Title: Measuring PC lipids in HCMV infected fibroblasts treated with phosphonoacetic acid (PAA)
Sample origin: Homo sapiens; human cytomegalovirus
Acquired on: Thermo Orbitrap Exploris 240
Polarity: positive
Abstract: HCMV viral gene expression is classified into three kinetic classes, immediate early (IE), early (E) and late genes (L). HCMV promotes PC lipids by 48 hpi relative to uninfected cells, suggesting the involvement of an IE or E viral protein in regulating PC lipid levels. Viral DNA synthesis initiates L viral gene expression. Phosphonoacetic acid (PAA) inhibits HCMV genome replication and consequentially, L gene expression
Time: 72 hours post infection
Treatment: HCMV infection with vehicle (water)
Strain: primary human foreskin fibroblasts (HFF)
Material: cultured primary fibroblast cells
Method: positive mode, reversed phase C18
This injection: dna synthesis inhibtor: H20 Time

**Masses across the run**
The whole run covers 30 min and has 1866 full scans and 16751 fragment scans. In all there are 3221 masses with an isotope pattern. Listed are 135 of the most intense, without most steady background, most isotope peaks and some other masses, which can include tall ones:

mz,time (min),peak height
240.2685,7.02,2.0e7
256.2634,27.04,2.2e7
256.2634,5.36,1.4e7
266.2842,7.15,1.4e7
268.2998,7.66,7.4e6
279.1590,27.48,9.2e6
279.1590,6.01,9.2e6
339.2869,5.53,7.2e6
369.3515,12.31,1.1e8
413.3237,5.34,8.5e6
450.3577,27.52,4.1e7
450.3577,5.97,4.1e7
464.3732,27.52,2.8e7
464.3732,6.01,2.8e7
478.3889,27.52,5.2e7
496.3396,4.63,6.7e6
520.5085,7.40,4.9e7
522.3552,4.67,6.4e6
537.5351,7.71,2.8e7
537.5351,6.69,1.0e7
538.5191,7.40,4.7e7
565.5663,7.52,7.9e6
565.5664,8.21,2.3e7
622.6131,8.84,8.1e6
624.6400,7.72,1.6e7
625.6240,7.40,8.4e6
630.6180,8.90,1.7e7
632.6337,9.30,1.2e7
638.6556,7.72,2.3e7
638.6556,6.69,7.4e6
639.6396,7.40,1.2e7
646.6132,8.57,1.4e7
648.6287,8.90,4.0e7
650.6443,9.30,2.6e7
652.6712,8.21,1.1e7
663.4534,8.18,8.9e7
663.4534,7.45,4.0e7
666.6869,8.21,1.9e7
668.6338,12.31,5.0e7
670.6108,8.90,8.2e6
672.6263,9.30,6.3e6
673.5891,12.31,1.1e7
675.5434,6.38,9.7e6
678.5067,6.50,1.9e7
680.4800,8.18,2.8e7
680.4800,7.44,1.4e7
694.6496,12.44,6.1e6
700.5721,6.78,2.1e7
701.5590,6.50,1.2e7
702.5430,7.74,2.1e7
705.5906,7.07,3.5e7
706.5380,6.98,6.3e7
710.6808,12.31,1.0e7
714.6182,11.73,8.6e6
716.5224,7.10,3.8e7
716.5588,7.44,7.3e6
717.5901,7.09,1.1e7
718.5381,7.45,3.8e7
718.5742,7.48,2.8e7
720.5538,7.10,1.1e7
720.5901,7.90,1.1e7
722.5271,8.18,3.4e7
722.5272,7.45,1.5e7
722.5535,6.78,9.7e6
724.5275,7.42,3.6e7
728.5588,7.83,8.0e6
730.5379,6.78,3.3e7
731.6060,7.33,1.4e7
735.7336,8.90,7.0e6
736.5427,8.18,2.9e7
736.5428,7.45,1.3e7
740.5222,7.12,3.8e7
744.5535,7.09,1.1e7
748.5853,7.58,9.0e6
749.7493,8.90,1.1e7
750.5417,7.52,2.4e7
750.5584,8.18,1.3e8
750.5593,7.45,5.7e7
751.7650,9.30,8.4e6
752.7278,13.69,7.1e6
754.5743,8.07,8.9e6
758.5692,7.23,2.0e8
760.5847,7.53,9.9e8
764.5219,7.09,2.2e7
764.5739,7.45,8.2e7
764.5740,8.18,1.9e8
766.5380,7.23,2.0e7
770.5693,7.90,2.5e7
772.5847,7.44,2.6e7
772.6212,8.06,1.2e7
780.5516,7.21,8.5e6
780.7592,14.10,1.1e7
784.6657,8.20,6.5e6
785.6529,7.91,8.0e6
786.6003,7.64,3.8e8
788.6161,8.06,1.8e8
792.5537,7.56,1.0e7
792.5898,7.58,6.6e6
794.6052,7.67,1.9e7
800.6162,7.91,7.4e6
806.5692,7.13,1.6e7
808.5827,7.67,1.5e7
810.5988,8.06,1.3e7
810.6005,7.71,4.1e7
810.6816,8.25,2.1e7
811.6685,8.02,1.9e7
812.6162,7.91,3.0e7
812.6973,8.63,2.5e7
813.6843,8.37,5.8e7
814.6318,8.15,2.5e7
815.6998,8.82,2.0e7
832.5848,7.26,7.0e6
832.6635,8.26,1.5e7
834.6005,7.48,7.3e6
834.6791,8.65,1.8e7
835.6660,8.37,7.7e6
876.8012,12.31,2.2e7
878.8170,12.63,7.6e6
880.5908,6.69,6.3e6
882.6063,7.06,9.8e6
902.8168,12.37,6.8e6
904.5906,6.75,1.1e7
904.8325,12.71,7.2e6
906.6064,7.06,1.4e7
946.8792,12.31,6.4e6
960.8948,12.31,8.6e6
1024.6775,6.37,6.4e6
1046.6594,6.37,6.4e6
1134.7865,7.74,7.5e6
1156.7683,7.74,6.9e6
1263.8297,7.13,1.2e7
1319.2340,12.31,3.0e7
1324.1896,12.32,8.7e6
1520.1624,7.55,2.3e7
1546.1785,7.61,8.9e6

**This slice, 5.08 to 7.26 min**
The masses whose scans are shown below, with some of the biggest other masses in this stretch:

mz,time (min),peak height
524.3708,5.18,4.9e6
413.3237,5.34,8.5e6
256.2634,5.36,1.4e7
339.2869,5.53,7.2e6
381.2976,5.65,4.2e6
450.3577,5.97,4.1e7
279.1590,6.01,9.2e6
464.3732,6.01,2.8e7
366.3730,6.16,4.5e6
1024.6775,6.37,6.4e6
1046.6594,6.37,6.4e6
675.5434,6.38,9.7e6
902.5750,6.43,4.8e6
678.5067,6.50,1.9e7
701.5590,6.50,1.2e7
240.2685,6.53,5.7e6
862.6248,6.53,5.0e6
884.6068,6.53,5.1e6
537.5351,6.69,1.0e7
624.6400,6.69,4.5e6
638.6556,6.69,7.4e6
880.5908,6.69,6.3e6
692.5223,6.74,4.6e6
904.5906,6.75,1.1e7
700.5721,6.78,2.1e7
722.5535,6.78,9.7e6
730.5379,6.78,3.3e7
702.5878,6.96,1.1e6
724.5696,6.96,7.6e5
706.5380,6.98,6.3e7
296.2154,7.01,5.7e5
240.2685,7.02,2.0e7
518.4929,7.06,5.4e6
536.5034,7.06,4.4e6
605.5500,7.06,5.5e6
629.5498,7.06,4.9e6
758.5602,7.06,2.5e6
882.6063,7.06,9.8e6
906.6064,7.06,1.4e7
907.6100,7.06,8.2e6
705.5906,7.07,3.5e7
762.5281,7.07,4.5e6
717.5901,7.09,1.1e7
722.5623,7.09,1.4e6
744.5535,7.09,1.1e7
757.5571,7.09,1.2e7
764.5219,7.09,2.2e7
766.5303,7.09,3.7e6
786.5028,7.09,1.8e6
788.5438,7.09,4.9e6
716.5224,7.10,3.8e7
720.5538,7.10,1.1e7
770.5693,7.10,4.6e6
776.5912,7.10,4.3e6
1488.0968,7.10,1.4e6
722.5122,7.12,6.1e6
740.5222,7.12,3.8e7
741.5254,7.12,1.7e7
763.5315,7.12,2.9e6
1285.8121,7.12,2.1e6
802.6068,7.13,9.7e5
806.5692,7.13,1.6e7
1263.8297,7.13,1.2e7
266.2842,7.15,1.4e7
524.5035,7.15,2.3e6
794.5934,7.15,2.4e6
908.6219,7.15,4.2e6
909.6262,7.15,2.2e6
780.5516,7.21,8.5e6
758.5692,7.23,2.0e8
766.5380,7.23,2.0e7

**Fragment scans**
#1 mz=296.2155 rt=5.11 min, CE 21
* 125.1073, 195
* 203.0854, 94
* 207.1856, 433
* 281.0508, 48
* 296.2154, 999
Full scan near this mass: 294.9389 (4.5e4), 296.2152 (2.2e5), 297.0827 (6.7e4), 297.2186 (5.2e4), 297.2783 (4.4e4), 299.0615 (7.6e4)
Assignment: Ranked ion formulas (unconfirmed): C16H30N3S+ 0.54. Under C16H30N3S+: peaks explained: 207.1856 C13H23N2+, 125.1073 C7H13N2+.

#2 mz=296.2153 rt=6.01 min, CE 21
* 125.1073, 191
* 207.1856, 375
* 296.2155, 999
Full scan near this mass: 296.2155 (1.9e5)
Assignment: Ranked ion formulas (unconfirmed): C16H30N3S+ 0.82. Under C16H30N3S+: assigned ions: 207.1856 C13H23N2+, 125.1073 C7H13N2+.

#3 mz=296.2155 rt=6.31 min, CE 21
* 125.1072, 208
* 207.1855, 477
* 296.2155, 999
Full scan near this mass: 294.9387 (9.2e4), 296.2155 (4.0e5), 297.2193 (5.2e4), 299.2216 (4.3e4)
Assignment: Ion formula probably C16H30N3S+. (p = 0.52).
Peak assignments:
125.1072: C7H13N2+ (loss of C9H17NS)
207.1855: C13H23N2+ (loss of C3H7NS)
296.2155: precursor

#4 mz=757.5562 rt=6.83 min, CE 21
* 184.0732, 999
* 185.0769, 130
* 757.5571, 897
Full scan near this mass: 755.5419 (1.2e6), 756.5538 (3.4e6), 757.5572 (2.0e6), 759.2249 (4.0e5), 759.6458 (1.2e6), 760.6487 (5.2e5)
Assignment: Likely the lipid PC 34:3 (C42H78NO8P, [M+H]+). What was isolated is the M+1 isotope of that ion. (p = 0.79)

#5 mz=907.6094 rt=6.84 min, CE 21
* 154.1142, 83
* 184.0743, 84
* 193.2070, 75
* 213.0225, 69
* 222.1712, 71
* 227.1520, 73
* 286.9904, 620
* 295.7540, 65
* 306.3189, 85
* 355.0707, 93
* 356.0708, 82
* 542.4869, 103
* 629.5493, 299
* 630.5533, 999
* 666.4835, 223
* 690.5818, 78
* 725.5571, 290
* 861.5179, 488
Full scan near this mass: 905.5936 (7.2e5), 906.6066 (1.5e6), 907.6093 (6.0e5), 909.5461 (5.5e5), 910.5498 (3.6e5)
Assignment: Ion formula probably C47H89NO13P+. What was isolated is the M+1 isotope of that ion.

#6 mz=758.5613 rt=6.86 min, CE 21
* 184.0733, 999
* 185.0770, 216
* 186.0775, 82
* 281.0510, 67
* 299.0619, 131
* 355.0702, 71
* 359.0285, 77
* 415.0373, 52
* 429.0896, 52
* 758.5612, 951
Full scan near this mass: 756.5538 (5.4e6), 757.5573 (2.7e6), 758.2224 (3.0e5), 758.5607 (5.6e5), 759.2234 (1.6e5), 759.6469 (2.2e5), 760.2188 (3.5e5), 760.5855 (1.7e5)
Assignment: A weak lead: PC 34:3, C42H78NO8P, [M+H]+. What was isolated is the M+2 isotope of that ion. (p = 0.63)

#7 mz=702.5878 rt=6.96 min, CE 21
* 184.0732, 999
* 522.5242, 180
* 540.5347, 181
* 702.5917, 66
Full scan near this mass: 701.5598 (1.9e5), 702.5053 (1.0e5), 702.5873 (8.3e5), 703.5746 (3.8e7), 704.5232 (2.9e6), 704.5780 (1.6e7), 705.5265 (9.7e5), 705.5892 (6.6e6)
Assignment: Precursor loses C6H10O5 to 540.5347, C6H12O6 to 522.5242.

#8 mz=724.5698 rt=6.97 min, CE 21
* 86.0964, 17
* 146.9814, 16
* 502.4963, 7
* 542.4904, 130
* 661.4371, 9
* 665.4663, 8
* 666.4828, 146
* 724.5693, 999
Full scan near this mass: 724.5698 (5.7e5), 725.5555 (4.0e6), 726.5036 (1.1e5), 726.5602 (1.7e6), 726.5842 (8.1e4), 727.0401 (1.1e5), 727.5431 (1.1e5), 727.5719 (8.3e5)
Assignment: Composition C40H79NNaO8+; not identified further. Another ion of the same compound would help confirm this.

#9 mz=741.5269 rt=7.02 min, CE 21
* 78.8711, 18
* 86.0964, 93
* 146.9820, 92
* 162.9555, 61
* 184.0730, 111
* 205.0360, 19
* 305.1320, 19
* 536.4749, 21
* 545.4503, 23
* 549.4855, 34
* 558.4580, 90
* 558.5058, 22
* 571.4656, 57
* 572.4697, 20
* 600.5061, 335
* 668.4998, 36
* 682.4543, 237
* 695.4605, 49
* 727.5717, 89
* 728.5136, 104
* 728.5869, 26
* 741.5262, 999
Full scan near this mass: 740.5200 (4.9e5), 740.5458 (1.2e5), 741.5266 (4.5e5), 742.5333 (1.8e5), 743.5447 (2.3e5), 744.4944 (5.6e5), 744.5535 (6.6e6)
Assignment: Ion formula probably C41H75NO8P+. What was isolated is the M+1 isotope of that ion.

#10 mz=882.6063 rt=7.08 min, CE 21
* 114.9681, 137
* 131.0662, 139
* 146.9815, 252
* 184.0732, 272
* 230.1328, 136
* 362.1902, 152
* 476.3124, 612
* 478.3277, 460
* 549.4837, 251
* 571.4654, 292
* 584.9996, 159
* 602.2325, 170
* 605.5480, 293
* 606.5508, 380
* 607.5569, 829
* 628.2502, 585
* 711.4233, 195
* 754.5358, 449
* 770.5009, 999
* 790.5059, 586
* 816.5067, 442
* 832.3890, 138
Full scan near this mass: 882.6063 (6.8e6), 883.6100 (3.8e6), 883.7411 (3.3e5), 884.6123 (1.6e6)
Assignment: Composition C45H89NO13P+; not identified further. Another ion of the same compound would help confirm this.

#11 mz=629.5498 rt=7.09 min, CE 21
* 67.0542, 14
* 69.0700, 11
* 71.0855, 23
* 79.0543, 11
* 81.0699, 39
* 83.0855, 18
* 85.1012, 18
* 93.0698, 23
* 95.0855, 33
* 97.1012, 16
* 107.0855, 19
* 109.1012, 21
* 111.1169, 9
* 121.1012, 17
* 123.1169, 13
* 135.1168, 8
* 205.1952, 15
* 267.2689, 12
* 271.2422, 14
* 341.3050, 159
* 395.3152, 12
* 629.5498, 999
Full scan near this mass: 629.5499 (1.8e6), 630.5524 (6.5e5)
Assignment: Ion formula probably C41H73O4+. (p = 0.74).
Peak assignments:
67.0542: C5H7+
69.0700: C5H9+
71.0855: C5H11+
79.0543: C6H7+
81.0699: C6H9+
83.0855: C6H11+
85.1012: C6H13+
93.0698: C7H9+
95.0855: C7H11+
97.1012: C7H13+
107.0855: C8H11+
109.1012: C8H13+
111.1169: C8H15+
121.1012: C9H13+
123.1169: C9H15+
135.1168: C10H15+
205.1952: C15H25+
267.2689: C18H35O+
271.2422: C20H31+
341.3050: C21H41O3+
395.3152: C24H43O4+
629.5498: precursor

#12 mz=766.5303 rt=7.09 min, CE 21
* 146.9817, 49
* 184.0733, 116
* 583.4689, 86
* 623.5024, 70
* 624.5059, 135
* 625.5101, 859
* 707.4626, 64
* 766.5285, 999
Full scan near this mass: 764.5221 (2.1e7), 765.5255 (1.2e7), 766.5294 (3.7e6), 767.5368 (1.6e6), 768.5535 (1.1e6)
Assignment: Ion formula probably C39H76NO13+. The call may need more than this one scan.

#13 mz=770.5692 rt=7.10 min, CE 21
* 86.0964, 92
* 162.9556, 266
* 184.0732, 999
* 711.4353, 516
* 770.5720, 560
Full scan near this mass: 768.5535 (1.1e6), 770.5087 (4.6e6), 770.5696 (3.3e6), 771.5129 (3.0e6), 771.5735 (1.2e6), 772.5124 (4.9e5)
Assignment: Ion formula probably C43H81NO8P+. The spectrum may be mixed.
Peak assignments:
86.0964: C5H12N+
184.0732: C5H15NO4P+
770.5720: precursor

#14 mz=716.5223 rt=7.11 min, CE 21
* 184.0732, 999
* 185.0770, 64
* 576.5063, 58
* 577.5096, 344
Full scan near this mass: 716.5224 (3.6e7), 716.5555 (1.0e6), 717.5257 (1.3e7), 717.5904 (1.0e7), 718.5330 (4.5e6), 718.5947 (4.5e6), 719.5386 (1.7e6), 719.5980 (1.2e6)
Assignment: Composition C39H75NO8P+; not identified further. (p = 0.99). Class: Glycerophospholipids.
Peak assignments:
184.0732: C5H15NO4P+

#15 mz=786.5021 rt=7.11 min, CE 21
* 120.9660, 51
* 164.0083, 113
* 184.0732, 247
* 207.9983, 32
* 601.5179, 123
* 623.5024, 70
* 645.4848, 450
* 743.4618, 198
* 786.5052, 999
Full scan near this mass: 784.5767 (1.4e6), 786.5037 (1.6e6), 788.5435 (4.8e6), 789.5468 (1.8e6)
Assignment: Composition C43H74NNaO8P+; not identified further. (p = 0.95). Class: Glycerophospholipids. A better scan would help confirm this.
Peak assignments:
164.0083: C2H8NNaO4P+
207.9983: C3H8NNaO6P+
645.4848: C41H66NaO4+ (loss of C2H8NO4P)
743.4618: C41H69NaO8P+ (loss of C2H5N)
786.5052: precursor

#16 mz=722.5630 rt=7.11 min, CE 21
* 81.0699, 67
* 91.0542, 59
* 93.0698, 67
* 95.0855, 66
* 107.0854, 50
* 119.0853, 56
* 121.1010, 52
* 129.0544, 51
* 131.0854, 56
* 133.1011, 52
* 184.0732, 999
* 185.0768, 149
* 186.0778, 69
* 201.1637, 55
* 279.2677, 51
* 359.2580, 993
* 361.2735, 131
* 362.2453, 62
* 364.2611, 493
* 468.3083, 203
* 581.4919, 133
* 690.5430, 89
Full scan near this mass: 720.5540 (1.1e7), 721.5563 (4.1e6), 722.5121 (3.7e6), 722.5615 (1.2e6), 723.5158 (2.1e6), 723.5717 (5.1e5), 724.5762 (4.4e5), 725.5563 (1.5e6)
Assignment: Ion formula probably C39H79NO8P+. What was isolated is the M+2 isotope of that ion. (p = 0.54) The spectrum may be mixed.

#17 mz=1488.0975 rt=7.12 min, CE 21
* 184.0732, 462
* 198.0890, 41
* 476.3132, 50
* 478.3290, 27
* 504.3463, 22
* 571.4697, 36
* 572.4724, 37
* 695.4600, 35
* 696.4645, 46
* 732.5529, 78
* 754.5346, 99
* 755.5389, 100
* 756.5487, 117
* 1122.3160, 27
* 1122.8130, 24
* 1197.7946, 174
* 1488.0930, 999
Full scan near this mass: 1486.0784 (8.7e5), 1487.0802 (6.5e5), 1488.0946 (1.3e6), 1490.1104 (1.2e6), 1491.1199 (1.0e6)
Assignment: Ion formula probably C82H157N2O16P2+. Another ion of the same compound would help confirm this.

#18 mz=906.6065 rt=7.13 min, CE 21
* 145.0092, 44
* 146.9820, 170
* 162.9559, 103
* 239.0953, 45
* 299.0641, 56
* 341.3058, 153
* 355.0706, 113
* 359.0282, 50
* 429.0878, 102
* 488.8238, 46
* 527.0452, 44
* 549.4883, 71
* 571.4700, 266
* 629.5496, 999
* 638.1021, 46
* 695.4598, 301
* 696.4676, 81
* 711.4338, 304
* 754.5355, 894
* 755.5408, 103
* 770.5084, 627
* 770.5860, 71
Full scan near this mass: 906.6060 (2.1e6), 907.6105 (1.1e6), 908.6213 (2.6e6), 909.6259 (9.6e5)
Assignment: Ion formula probably C47H89NO13P+. (p = 0.89). Class: Glycerophospholipids.
Peak assignments:
341.3058: C21H41O3+
549.4883: C35H65O4+
629.5496: C41H73O4+
695.4598: C38H65NO10+•
696.4676: C38H66NO10+
770.5084: C42H75O10P+•

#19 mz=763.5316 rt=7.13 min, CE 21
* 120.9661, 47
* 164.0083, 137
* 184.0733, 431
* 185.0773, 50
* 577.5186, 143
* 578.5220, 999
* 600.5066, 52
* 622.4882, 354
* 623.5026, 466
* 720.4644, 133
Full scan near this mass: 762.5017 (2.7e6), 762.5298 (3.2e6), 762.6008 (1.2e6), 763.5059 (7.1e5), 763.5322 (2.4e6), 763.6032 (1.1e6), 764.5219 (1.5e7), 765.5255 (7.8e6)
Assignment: Ion formula probably C40H77NO10P+. What was isolated is the M+1 isotope of that ion.

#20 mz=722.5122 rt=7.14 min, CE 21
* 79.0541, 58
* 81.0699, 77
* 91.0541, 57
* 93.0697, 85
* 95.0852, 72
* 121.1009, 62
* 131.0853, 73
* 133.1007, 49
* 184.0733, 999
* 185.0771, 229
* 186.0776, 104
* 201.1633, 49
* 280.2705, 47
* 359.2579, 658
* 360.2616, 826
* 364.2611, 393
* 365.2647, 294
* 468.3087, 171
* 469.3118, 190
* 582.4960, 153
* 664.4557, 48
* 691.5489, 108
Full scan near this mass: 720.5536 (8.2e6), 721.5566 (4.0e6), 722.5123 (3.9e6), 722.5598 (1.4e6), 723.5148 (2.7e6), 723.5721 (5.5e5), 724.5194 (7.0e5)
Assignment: Composition C41H73NO7P+; not identified further. (p = 0.99). Class: Glycerophospholipids.
Peak assignments:
79.0541: C6H7+
81.0699: C6H9+
91.0541: C7H7+
93.0697: C7H9+
95.0852: C7H11+
121.1009: C9H13+
131.0853: C10H11+
133.1007: C10H13+
184.0733: C5H15NO4P+
201.1633: C15H21+
359.2579: C23H35O3+
364.2611: C18H39NO4P+
468.3087: C22H47NO7P+

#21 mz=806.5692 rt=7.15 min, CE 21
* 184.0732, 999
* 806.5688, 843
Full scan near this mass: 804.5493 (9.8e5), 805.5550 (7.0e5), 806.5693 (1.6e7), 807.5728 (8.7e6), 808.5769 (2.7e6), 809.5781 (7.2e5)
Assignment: Likely formula C46H80NO8P ([M+H]+, ion C46H81NO8P+). (p = 0.88). Class: Glycerophospholipids.
Peak assignments:
184.0732: C5H15NO4P+
806.5688: precursor

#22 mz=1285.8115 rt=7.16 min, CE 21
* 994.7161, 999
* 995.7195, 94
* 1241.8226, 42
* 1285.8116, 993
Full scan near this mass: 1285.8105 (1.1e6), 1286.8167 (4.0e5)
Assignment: Likely formula C65H118N2O21 ([M+Na]+, ion C65H118N2NaO21+). (p = 0.85). Class: Sphingolipids.
Structure candidates for C65H118N2O21 [M+Na]+, most likely first:
GM3 d18:1/24:1, CCCCCCCCC=CCCCCCCCCCCCCCC(=O)NC(COC1OC(CO)C(OC2OC(CO)C(O)C(OC3(C(=O)O)CC(O)C(NC(C)=O)C(C(O)C(O)CO)O3)C2O)C(O)C1O)C(O)C=CCCCCCCCCCCCCC 0.19
CCCCCC=CC=CCCCCCCCCCCCCC(=O)NC(COC1OC(CO)C(OC2OC(CO)C(O)C(OC3(C(=O)O)CC(O)C(NC(C)=O)C(C(O)C(O)CO)O3)C2O)C(O)C1O)C(O)CCCCCCCCCCCCCCCCC 0.06
CCCCCCC=CCCCCCCCCCC(=O)NC(COC1OC(CO)C(OC2OC(CO)C(O)C(OC3(C(=O)O)CC(O)C(NC(C)=O)C(C(O)C(O)CO)O3)C2O)C(O)C1O)C(O)C=CCCCCCCCCCCCCCCCCCCC 0.05
not listed 0.70
Peak assignments:
1241.8226: C64H118N2NaO19+ (loss of CO2)
1285.8116: precursor

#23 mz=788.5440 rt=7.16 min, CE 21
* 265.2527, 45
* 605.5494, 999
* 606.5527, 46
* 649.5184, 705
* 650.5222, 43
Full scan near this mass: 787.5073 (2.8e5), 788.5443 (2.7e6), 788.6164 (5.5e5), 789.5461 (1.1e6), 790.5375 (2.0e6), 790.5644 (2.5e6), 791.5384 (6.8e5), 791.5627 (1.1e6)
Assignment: Likely formula C42H78NO10P ([M+H]+, ion C42H79NO10P+). (p = 0.83). Class: Glycerophospholipids.
Peak assignments:
265.2527: C18H33O+
605.5494: C39H73O4+ (loss of C3H6NO6P)

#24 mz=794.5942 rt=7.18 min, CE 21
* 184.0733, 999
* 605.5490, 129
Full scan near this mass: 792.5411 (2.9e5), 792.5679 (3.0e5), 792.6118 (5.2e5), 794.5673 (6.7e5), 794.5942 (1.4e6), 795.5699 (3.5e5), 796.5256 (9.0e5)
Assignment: Ion formula probably C42H85NO10P+. (p = 0.85). Class: Glycerophospholipids.
Peak assignments:
184.0733: C5H15NO4P+
605.5490: C39H73O4+

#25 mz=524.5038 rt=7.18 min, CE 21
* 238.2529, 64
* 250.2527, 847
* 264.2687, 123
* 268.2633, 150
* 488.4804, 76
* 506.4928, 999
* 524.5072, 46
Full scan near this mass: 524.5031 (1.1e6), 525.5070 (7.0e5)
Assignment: A weak lead: Cer 33:1;O2, C33H65NO3, [M+H]+. (p = 0.52).
Peak assignments:
238.2529: C16H32N+
250.2527: C17H32N+
264.2687: C18H34N+
268.2633: C17H34NO+
506.4928: C33H64NO2+ (loss of H2O)
524.5072: precursor

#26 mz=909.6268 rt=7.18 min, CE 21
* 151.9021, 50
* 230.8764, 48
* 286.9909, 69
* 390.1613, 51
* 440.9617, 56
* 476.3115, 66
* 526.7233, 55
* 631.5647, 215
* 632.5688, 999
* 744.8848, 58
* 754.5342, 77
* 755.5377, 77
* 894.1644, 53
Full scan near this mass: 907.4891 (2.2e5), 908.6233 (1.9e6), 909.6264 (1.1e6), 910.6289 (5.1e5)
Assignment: Composition C47H91NO13P+; not identified further. What was isolated is the M+1 isotope of that ion.

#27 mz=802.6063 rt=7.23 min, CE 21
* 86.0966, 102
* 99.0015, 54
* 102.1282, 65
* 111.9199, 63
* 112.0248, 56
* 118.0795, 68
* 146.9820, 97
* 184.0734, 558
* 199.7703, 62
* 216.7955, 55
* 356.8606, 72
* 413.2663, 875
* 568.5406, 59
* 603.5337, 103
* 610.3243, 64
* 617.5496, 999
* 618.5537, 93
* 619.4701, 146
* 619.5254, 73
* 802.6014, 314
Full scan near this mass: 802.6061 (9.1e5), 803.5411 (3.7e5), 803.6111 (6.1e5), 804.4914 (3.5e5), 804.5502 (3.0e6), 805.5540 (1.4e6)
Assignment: Not annotated.

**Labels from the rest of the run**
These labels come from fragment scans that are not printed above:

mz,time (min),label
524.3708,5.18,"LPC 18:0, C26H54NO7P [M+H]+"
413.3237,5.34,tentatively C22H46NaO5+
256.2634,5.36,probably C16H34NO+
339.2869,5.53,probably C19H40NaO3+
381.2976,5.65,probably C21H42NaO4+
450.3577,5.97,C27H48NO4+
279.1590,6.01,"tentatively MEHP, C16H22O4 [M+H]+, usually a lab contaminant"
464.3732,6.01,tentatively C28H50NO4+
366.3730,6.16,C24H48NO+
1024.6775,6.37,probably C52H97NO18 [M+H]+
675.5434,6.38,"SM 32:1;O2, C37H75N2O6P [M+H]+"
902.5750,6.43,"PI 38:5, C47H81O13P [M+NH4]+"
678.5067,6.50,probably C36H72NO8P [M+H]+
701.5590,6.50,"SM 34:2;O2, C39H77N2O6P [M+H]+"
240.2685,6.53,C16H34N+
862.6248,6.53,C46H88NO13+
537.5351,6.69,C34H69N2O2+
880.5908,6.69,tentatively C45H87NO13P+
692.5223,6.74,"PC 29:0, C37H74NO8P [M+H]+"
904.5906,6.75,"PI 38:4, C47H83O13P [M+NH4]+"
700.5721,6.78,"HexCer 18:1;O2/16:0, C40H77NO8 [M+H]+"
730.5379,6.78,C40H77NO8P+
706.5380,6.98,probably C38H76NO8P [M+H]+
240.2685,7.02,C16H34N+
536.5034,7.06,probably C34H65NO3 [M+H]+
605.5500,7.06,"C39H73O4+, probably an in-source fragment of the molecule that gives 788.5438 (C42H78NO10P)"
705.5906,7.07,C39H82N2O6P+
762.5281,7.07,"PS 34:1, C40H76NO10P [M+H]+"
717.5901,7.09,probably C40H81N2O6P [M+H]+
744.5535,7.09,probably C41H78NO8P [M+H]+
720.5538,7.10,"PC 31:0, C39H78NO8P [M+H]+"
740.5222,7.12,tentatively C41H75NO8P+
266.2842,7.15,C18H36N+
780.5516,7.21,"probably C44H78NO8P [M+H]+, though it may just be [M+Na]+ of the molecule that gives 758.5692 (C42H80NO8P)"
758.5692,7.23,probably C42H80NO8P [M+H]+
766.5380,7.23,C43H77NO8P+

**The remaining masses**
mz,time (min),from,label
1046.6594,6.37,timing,probably [M+Na]+ of the molecule that gives 1024.6775 (C52H97NO18)
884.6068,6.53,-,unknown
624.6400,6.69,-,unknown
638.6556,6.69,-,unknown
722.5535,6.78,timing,probably [M+Na]+ of the molecule that gives 700.5721 (HexCer 18:1;O2/16:0)
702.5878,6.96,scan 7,unknown
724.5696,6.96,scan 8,probably C40H79NNaO8+
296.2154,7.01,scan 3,tentatively C16H30N3S+
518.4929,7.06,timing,probably [M+H-H2O]+ of the molecule that gives 536.5034 (C34H65NO3)
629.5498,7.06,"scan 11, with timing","C41H73O4+, probably an in-source fragment of the molecule that gives 906.6064 (tentatively C47H89NO13P+)"
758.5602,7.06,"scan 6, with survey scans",probably an isotope peak of 756.5540
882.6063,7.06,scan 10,probably C45H89NO13P+
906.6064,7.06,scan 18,tentatively C47H89NO13P+
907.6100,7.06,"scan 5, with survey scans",probably an isotope peak of 906.6064
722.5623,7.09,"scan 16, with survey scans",probably an isotope peak of 720.5538
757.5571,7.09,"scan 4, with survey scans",probably an isotope peak of 756.5540
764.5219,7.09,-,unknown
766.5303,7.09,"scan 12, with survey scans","probably an isotope peak of 764.5219, and not the ion that its scan alone suggests"
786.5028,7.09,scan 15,probably C43H74NNaO8P+
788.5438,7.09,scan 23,probably C42H78NO10P [M+H]+
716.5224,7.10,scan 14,C39H75NO8P+
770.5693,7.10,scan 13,tentatively C43H81NO8P+ (the spectrum may be mixed)
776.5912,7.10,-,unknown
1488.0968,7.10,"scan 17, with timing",probably [2M+H]+ of the molecule that gives 744.5535 (C41H78NO8P)
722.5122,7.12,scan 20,C41H73NO7P+
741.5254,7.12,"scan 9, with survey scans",probably an isotope peak of 740.5222
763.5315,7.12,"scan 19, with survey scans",probably an isotope peak of 762.5281
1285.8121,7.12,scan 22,probably C65H118N2O21 [M+Na]+
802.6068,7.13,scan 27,unknown
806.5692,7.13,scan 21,probably C46H80NO8P [M+H]+
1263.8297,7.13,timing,probably [M+H]+ of the molecule that gives 1285.8121 (C65H118N2O21)
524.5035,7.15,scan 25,"tentatively Cer 33:1;O2, C33H65NO3 [M+H]+"
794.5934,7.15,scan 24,tentatively C42H85NO10P+
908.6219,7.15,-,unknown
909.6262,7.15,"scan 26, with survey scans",probably an isotope peak of 908.6219

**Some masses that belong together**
- At 6.37 min, 2 masses probably come from one molecule, C52H97NO18: 1024.6775 [M+H]+ and 1046.6594 [M+Na]+.
- At 6.78 min, 2 masses probably come from one molecule, HexCer 18:1;O2/16:0 (C40H77NO8): 700.5721 [M+H]+ and 722.5535 [M+Na]+.
- At 7.06 min, 2 masses probably come from one molecule, C34H65NO3: 536.5034 [M+H]+ and 518.4929 [M+H-H2O]+.
- At 7.09 min, 2 masses probably come from one molecule, C42H78NO10P: 788.5438 [M+H]+ and 605.5500 fragment.
- At 7.09 min, 2 masses probably come from one molecule, C41H78NO8P: 744.5535 [M+H]+ and 1488.0968 [2M+H]+.
- At 7.12 min, 2 masses probably come from one molecule, C65H118N2O21: 1285.8121 [M+Na]+ and 1263.8297 [M+H]+.